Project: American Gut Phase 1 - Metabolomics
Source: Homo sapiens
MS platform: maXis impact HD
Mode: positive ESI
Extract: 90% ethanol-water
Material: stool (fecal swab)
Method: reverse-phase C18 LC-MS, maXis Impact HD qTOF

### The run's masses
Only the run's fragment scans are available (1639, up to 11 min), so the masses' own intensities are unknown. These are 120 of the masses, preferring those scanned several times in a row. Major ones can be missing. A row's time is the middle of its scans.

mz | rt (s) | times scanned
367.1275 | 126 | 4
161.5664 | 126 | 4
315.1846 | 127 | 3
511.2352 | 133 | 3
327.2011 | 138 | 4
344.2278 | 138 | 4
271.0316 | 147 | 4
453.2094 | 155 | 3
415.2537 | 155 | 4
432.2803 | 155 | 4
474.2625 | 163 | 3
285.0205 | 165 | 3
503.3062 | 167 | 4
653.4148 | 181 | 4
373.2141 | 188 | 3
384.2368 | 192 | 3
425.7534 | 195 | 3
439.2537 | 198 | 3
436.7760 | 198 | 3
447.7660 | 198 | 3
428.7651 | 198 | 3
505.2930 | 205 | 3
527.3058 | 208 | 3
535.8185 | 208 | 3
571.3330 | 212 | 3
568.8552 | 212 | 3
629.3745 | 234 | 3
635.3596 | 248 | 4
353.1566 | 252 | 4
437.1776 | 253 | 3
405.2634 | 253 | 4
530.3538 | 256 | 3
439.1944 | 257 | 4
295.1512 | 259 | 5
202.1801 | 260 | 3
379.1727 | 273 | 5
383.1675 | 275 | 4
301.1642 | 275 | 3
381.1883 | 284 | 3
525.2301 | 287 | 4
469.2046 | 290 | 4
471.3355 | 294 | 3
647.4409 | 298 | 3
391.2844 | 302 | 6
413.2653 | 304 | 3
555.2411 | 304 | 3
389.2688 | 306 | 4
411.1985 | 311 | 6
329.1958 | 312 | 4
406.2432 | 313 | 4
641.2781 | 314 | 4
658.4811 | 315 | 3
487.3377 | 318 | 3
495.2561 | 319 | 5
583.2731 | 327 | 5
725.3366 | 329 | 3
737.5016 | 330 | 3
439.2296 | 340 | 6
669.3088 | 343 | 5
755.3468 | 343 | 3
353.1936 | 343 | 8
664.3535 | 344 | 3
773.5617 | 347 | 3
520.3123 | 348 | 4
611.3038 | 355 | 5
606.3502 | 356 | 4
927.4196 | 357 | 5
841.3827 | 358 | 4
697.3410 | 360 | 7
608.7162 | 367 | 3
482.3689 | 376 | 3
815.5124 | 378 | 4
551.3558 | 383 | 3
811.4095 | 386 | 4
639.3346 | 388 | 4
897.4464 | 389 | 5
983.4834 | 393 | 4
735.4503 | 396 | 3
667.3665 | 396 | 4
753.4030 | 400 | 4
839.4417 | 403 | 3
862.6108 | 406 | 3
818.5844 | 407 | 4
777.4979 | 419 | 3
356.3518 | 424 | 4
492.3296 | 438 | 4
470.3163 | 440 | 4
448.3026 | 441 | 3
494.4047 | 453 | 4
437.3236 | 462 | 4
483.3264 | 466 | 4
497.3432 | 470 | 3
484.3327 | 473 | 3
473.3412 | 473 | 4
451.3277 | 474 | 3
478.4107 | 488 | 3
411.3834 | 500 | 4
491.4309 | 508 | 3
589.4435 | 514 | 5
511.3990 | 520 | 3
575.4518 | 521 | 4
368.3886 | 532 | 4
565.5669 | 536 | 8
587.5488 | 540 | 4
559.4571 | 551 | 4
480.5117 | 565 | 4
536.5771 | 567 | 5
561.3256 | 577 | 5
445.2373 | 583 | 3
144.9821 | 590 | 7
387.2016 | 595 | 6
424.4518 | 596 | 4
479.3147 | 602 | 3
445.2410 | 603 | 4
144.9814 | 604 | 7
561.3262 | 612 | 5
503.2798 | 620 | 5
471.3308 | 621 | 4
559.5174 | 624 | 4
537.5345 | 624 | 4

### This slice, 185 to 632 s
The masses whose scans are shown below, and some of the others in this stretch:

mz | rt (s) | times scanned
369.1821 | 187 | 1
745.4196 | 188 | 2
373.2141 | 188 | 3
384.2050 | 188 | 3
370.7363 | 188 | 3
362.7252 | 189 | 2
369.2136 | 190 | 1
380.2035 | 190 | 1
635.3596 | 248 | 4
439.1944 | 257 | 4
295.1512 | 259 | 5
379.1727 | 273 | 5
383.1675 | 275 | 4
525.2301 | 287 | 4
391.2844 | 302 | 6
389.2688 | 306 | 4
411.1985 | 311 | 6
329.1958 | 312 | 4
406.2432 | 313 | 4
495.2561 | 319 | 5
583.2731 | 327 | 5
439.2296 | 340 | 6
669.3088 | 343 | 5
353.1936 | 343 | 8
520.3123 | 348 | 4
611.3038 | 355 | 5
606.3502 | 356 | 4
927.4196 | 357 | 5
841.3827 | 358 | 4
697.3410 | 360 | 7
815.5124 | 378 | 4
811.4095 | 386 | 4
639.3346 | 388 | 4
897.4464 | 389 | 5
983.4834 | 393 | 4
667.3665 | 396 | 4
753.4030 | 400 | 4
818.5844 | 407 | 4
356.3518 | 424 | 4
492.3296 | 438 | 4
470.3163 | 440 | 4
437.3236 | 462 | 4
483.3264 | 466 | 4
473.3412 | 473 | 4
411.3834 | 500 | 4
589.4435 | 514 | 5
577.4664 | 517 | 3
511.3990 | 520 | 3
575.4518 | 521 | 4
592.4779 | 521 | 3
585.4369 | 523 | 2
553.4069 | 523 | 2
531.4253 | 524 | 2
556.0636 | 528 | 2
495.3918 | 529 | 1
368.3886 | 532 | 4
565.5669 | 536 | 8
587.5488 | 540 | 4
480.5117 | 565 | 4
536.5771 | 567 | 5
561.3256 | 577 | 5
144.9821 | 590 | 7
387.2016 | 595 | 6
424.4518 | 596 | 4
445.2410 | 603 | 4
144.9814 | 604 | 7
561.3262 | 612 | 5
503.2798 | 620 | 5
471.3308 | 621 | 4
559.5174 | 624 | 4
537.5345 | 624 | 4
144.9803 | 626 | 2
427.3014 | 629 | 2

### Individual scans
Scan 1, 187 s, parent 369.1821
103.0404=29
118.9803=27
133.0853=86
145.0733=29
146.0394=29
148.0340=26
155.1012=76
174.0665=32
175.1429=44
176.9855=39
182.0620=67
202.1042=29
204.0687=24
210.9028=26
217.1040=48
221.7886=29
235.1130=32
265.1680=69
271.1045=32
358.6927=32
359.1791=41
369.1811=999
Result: Best ion formula, uncertain: C21H25N2O4+. A better scan would help confirm this.

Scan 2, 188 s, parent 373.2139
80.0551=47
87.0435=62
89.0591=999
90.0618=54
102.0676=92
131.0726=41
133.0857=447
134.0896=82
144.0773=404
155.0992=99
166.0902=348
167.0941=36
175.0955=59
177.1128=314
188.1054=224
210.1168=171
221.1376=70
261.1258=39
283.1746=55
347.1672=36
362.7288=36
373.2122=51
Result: Reads as magnesium adduct ion (MgC11H33N4O8+). Estimated probability 0.58.

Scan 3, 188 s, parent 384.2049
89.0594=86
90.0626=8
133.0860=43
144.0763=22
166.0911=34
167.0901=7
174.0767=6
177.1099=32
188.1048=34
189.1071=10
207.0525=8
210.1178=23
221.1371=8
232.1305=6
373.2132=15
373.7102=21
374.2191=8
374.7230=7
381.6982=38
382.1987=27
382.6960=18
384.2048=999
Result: Low-mass fragments fit 89.0594 C4H9O2+. Possible markers: 89.0594 (polyethylene glycol unit).

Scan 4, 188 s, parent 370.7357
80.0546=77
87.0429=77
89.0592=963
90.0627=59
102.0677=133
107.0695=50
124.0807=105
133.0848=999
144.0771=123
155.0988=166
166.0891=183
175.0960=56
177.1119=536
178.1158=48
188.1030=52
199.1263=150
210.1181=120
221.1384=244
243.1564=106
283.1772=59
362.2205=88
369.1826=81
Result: Low-mass fragments fit 107.0695 C4H11O3+, 89.0592 C4H9O2+, 87.0429 C4H7O2+. Possible markers: 89.0592 (polyethylene glycol unit).

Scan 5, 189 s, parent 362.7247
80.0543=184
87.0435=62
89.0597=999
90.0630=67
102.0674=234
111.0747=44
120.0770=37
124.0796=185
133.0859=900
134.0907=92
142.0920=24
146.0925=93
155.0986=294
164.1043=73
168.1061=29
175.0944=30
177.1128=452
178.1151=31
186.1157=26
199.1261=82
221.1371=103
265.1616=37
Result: Low-mass fragments fit 89.0597 C4H9O2+, 87.0435 C4H7O2+. Possible markers: 89.0597 (polyethylene glycol unit).

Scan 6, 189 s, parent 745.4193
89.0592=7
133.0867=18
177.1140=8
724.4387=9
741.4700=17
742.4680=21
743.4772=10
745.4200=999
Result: Best ion formula, uncertain: C32H66NaO17+. A better scan would help confirm this.

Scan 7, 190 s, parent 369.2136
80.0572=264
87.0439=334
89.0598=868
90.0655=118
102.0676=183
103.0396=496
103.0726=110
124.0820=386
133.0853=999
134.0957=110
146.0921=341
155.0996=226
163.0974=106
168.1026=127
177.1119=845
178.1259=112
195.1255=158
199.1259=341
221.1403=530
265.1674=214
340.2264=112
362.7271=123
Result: Reads as magnesium adduct ion (MgC15H36NO5Cl+). Estimated probability 0.52.

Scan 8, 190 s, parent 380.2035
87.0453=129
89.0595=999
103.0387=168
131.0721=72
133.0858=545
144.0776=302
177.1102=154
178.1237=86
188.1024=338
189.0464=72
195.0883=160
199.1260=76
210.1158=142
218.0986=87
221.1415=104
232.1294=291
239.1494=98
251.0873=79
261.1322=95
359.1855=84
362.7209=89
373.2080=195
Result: Low-mass fragments fit 103.0387 C4H7O3+, 89.0595 C4H9O2+. Possible markers: 89.0595 (polyethylene glycol unit).

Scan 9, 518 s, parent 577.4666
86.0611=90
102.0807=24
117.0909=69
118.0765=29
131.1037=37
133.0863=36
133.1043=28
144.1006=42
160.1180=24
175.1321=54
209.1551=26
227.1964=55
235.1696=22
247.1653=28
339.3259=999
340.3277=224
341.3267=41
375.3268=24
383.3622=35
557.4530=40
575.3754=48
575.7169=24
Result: Best ion formula, uncertain: C32H65O8+. A better scan would help confirm this. Estimated probability 0.79.
Fragment ions: m/z 117.0909 C6H13O2+; m/z 175.1321 C9H19O3+; m/z 339.3259 C22H43O2+

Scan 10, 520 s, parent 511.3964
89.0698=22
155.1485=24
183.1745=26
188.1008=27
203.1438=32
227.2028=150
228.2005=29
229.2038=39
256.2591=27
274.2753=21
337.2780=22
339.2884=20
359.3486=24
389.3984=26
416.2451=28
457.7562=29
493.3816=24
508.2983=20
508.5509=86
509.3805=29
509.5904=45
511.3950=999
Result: Best ion formula, uncertain: C28H56NaO6+. A better scan would help confirm this.

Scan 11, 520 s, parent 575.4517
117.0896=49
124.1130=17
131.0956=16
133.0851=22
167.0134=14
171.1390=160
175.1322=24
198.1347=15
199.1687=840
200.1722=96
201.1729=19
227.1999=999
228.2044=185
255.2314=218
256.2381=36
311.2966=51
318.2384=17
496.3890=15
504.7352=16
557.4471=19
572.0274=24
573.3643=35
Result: [M+H]+ of C32H62O8; probably CCCCCCCCCCCC(=O)OCCOCCOCCOCCOCCOC(=O)CCCCCCCCC or a near isomer. Estimated probability 0.70. Class: Glycerolipids.
Fragment ions: m/z 199.1687 C12H23O2+; m/z 227.1999 C14H27O2+; m/z 255.2314 C16H31O2+

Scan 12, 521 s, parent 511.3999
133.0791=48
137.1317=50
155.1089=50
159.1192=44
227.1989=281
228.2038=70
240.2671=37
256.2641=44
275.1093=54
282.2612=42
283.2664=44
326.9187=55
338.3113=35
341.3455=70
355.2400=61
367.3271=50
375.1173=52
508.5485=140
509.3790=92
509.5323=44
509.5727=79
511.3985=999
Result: Best ion formula, uncertain: C28H56NaO6+. A better scan would help confirm this.

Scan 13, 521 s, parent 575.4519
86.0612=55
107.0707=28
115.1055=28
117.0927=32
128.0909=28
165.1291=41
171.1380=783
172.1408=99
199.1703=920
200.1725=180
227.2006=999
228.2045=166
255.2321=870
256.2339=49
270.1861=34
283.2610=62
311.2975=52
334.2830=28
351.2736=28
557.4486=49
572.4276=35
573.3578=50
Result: Best ion formula, uncertain: C32H63O8+. A better scan would help confirm this. Estimated probability 0.82.
Fragment ions: m/z 171.1380 C10H19O2+; m/z 227.2006 C14H27O2+; m/z 255.2321 C16H31O2+; m/z 283.2610 C18H35O2+

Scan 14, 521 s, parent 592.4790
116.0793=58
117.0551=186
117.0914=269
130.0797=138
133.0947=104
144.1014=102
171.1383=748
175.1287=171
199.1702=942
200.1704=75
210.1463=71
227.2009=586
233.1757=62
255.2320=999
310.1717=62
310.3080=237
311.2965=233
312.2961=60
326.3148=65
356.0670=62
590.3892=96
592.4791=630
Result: Comes out with scan 11, and the two masses fit one molecule, C32H62O8, as [M+H]+ there and [M+NH4]+ here. That would make the ion C32H66NO8+.
Fragment ions: m/z 117.0551 C5H9O3+; m/z 117.0914 C6H13O2+; m/z 171.1383 C10H19O2+; m/z 227.2009 C14H27O2+; m/z 233.1757 C12H25O4+; m/z 255.2320 C16H31O2+; m/z 310.3080 C20H40NO+; m/z 592.4791 C32H66NO8+ (precursor)

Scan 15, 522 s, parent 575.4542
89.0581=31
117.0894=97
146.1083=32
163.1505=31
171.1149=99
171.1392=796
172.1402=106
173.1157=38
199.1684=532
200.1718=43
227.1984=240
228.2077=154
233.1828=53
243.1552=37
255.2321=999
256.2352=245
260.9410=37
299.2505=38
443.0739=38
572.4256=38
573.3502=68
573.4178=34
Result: Best ion formula, uncertain: C32H63O8+. A better scan would help confirm this. Estimated probability 0.82.
Fragment ions: m/z 199.1684 C12H23O2+; m/z 255.2321 C16H31O2+

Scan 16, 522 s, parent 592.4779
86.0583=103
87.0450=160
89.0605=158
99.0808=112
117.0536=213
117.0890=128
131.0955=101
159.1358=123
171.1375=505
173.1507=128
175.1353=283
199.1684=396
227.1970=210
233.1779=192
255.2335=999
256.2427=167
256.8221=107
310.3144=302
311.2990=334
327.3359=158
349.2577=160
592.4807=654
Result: Comes out with scan 11, and the two masses fit one molecule, C32H62O8, as [M+H]+ there and [M+NH4]+ here. The ion is then C32H66NO8+.

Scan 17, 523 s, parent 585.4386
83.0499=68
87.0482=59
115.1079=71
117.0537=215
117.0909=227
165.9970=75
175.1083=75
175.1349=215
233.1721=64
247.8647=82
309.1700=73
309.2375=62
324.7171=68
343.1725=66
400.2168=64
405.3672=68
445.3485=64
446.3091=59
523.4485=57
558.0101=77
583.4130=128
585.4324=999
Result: Low-mass fragments fit 117.0537 C5H9O3+, 83.0499 C5H7O+.

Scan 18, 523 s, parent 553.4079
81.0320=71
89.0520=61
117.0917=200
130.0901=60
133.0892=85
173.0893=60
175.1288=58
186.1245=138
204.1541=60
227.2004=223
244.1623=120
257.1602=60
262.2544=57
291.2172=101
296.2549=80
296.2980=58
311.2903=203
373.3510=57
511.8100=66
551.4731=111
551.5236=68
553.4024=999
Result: Best ion formula, uncertain: C30H58NaO7+. A better scan would help confirm this.

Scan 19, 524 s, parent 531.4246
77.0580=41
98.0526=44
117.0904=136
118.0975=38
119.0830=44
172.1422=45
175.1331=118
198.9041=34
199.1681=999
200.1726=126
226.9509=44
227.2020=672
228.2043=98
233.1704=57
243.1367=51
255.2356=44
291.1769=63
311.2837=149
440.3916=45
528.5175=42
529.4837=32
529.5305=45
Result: Best ion formula, uncertain: C30H59O7+. A better scan would help confirm this. Estimated probability 0.82.
Fragment ions: m/z 117.0904 C6H13O2+; m/z 175.1331 C9H19O3+; m/z 199.1681 C12H23O2+; m/z 243.1367 C16H19O2+

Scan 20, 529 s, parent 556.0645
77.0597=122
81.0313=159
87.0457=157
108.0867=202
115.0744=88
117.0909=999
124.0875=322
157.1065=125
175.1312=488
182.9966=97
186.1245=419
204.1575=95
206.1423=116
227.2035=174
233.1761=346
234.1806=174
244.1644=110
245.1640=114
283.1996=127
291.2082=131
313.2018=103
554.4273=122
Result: Low-mass fragments fit 77.0597 C3H9O2+.

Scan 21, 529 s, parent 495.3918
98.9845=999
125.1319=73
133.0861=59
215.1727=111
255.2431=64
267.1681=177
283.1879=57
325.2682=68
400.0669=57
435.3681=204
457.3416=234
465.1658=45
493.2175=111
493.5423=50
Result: Losses from the precursor: C2H4O2 to 435.3681. Low-mass fragments fit 125.1319 C9H17+.

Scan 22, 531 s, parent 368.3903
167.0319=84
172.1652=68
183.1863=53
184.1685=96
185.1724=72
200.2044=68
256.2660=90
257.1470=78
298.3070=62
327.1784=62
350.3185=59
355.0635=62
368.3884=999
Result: Best ion formula, uncertain: C24H50NO+. A better scan would help confirm this.

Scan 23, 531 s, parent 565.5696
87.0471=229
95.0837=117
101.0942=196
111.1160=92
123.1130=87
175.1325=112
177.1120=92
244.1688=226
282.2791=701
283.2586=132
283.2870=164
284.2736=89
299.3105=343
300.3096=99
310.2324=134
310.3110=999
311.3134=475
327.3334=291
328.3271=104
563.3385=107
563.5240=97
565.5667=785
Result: The ion is C36H73N2O2+. A better scan would help confirm this.

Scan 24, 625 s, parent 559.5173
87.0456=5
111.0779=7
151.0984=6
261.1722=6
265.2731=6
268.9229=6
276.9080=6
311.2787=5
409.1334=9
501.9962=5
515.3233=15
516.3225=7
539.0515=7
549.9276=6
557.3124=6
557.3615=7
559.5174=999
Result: Best ion formula, uncertain: C34H68N2NaO2+. This ion alone may not settle the call.

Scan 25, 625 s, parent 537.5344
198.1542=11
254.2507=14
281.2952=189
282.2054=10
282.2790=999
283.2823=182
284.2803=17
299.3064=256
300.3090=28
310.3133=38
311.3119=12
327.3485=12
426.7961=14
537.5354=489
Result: [M+H]+ of C34H68N2O2; a weak lead is N-[2-(hexadecanoylamino)ethyl]hexadecanamide, CCCCCCCCCCCCCCCC(=O)NCCNC(=O)CCCCCCCCCCCCCCC or something close to it. Estimated probability 0.68. Class: Fatty Acyls.
Fragment ions: m/z 281.2952 C18H37N2+; m/z 282.2790 C18H36NO+; m/z 299.3064 C18H39N2O+; m/z 537.5354 C34H69N2O2+ (precursor)

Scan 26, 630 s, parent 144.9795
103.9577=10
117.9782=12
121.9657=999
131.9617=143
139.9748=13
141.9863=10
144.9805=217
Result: Likely inorganic or metal-containing ion. Estimated probability 0.80.

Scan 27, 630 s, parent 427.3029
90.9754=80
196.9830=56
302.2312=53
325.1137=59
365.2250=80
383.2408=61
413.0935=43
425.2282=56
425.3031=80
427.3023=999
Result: Best ion formula, uncertain: C20H39N6O4+.

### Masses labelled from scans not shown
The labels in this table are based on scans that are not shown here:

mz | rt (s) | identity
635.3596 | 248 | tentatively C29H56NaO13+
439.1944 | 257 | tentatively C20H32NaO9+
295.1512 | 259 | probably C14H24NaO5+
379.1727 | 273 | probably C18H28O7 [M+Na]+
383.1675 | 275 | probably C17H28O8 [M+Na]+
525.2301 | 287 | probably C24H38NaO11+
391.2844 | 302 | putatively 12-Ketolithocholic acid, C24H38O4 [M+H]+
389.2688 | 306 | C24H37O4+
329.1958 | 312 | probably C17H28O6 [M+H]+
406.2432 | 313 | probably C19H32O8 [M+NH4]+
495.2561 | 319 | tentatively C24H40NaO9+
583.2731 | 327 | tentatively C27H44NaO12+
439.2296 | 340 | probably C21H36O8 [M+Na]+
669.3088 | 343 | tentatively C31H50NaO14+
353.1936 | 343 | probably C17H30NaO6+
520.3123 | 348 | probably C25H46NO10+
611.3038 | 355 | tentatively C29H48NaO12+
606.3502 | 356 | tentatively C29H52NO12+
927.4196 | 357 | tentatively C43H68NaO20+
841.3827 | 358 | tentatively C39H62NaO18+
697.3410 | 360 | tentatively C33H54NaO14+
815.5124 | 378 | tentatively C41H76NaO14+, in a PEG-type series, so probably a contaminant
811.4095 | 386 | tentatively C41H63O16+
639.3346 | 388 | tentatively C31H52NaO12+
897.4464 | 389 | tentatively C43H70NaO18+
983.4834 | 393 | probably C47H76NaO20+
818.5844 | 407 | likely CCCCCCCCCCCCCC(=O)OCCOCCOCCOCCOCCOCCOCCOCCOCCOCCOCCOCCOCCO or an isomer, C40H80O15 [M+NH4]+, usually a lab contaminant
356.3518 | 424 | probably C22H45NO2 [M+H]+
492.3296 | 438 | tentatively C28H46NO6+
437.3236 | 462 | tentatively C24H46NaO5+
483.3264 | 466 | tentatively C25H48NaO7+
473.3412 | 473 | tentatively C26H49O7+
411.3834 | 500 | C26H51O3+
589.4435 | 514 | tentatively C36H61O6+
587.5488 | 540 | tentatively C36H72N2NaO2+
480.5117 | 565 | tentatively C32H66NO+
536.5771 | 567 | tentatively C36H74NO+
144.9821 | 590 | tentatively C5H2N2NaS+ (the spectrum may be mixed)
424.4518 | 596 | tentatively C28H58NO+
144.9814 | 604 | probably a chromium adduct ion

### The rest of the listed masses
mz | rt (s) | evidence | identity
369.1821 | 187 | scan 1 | tentatively C21H25N2O4+
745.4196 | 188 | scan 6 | tentatively C32H66NaO17+
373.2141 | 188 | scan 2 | probably a magnesium adduct ion, in a PEG-type series, so probably a contaminant
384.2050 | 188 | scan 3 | unlabelled
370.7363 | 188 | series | probably a PEG-type polymer or detergent, one of a series 44.026 Da apart in neutral mass
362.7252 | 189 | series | probably a PEG-type polymer or detergent, one of a series 44.026 Da apart in neutral mass
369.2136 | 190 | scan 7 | probably a magnesium adduct ion
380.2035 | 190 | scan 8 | unlabelled
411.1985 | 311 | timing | probably [M+Na]+ of the molecule that gives 406.2432 (C19H32O8)
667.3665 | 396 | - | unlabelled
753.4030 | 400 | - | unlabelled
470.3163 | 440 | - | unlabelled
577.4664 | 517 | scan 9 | tentatively C32H65O8+
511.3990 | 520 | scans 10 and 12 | tentatively C28H56NaO6+
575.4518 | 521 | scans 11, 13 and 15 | likely CCCCCCCCCCCC(=O)OCCOCCOCCOCCOCCOC(=O)CCCCCCCCC or an isomer, C32H62O8 [M+H]+, usually a lab contaminant
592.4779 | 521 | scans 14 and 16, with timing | probably [M+NH4]+ of the molecule that gives 575.4518 (C32H62O8), usually a lab contaminant
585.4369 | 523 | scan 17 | unlabelled
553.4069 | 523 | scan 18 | tentatively C30H58NaO7+
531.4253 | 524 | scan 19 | tentatively C30H59O7+
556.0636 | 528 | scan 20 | unlabelled
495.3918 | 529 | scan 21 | unlabelled
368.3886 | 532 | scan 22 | tentatively C24H50NO+
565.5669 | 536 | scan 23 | probably C36H73N2O2+
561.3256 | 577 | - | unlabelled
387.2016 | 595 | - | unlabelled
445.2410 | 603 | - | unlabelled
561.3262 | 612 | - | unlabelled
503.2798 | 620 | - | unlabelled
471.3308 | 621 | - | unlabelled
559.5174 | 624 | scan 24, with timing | probably [M+Na]+ of the molecule that gives 537.5345 (tentatively N-[2-(hexadecanoylamino)ethyl]hexadecanamide or an isomer), usually a lab contaminant
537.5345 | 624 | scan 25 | tentatively N-[2-(hexadecanoylamino)ethyl]hexadecanamide or an isomer, C34H68N2O2 [M+H]+, usually a lab contaminant
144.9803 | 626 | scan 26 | probably an inorganic or metal-containing ion
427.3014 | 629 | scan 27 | tentatively C20H39N6O4+

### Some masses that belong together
- At 313 s, 2 masses probably come from one molecule, C19H32O8: 406.2432 [M+NH4]+ and 411.1985 [M+Na]+.
- At 521 s, 2 masses probably come from one molecule, likely CCCCCCCCCCCC(=O)OCCOCCOCCOCCOCCOC(=O)CCCCCCCCC or an isomer (C32H62O8), usually a lab contaminant: 575.4518 [M+H]+ and 592.4779 [M+NH4]+.
- At 624 s, 2 masses probably come from one molecule, tentatively N-[2-(hexadecanoylamino)ethyl]hexadecanamide or an isomer (C34H68N2O2), usually a lab contaminant: 537.5345 [M+H]+ and 559.5174 [M+Na]+.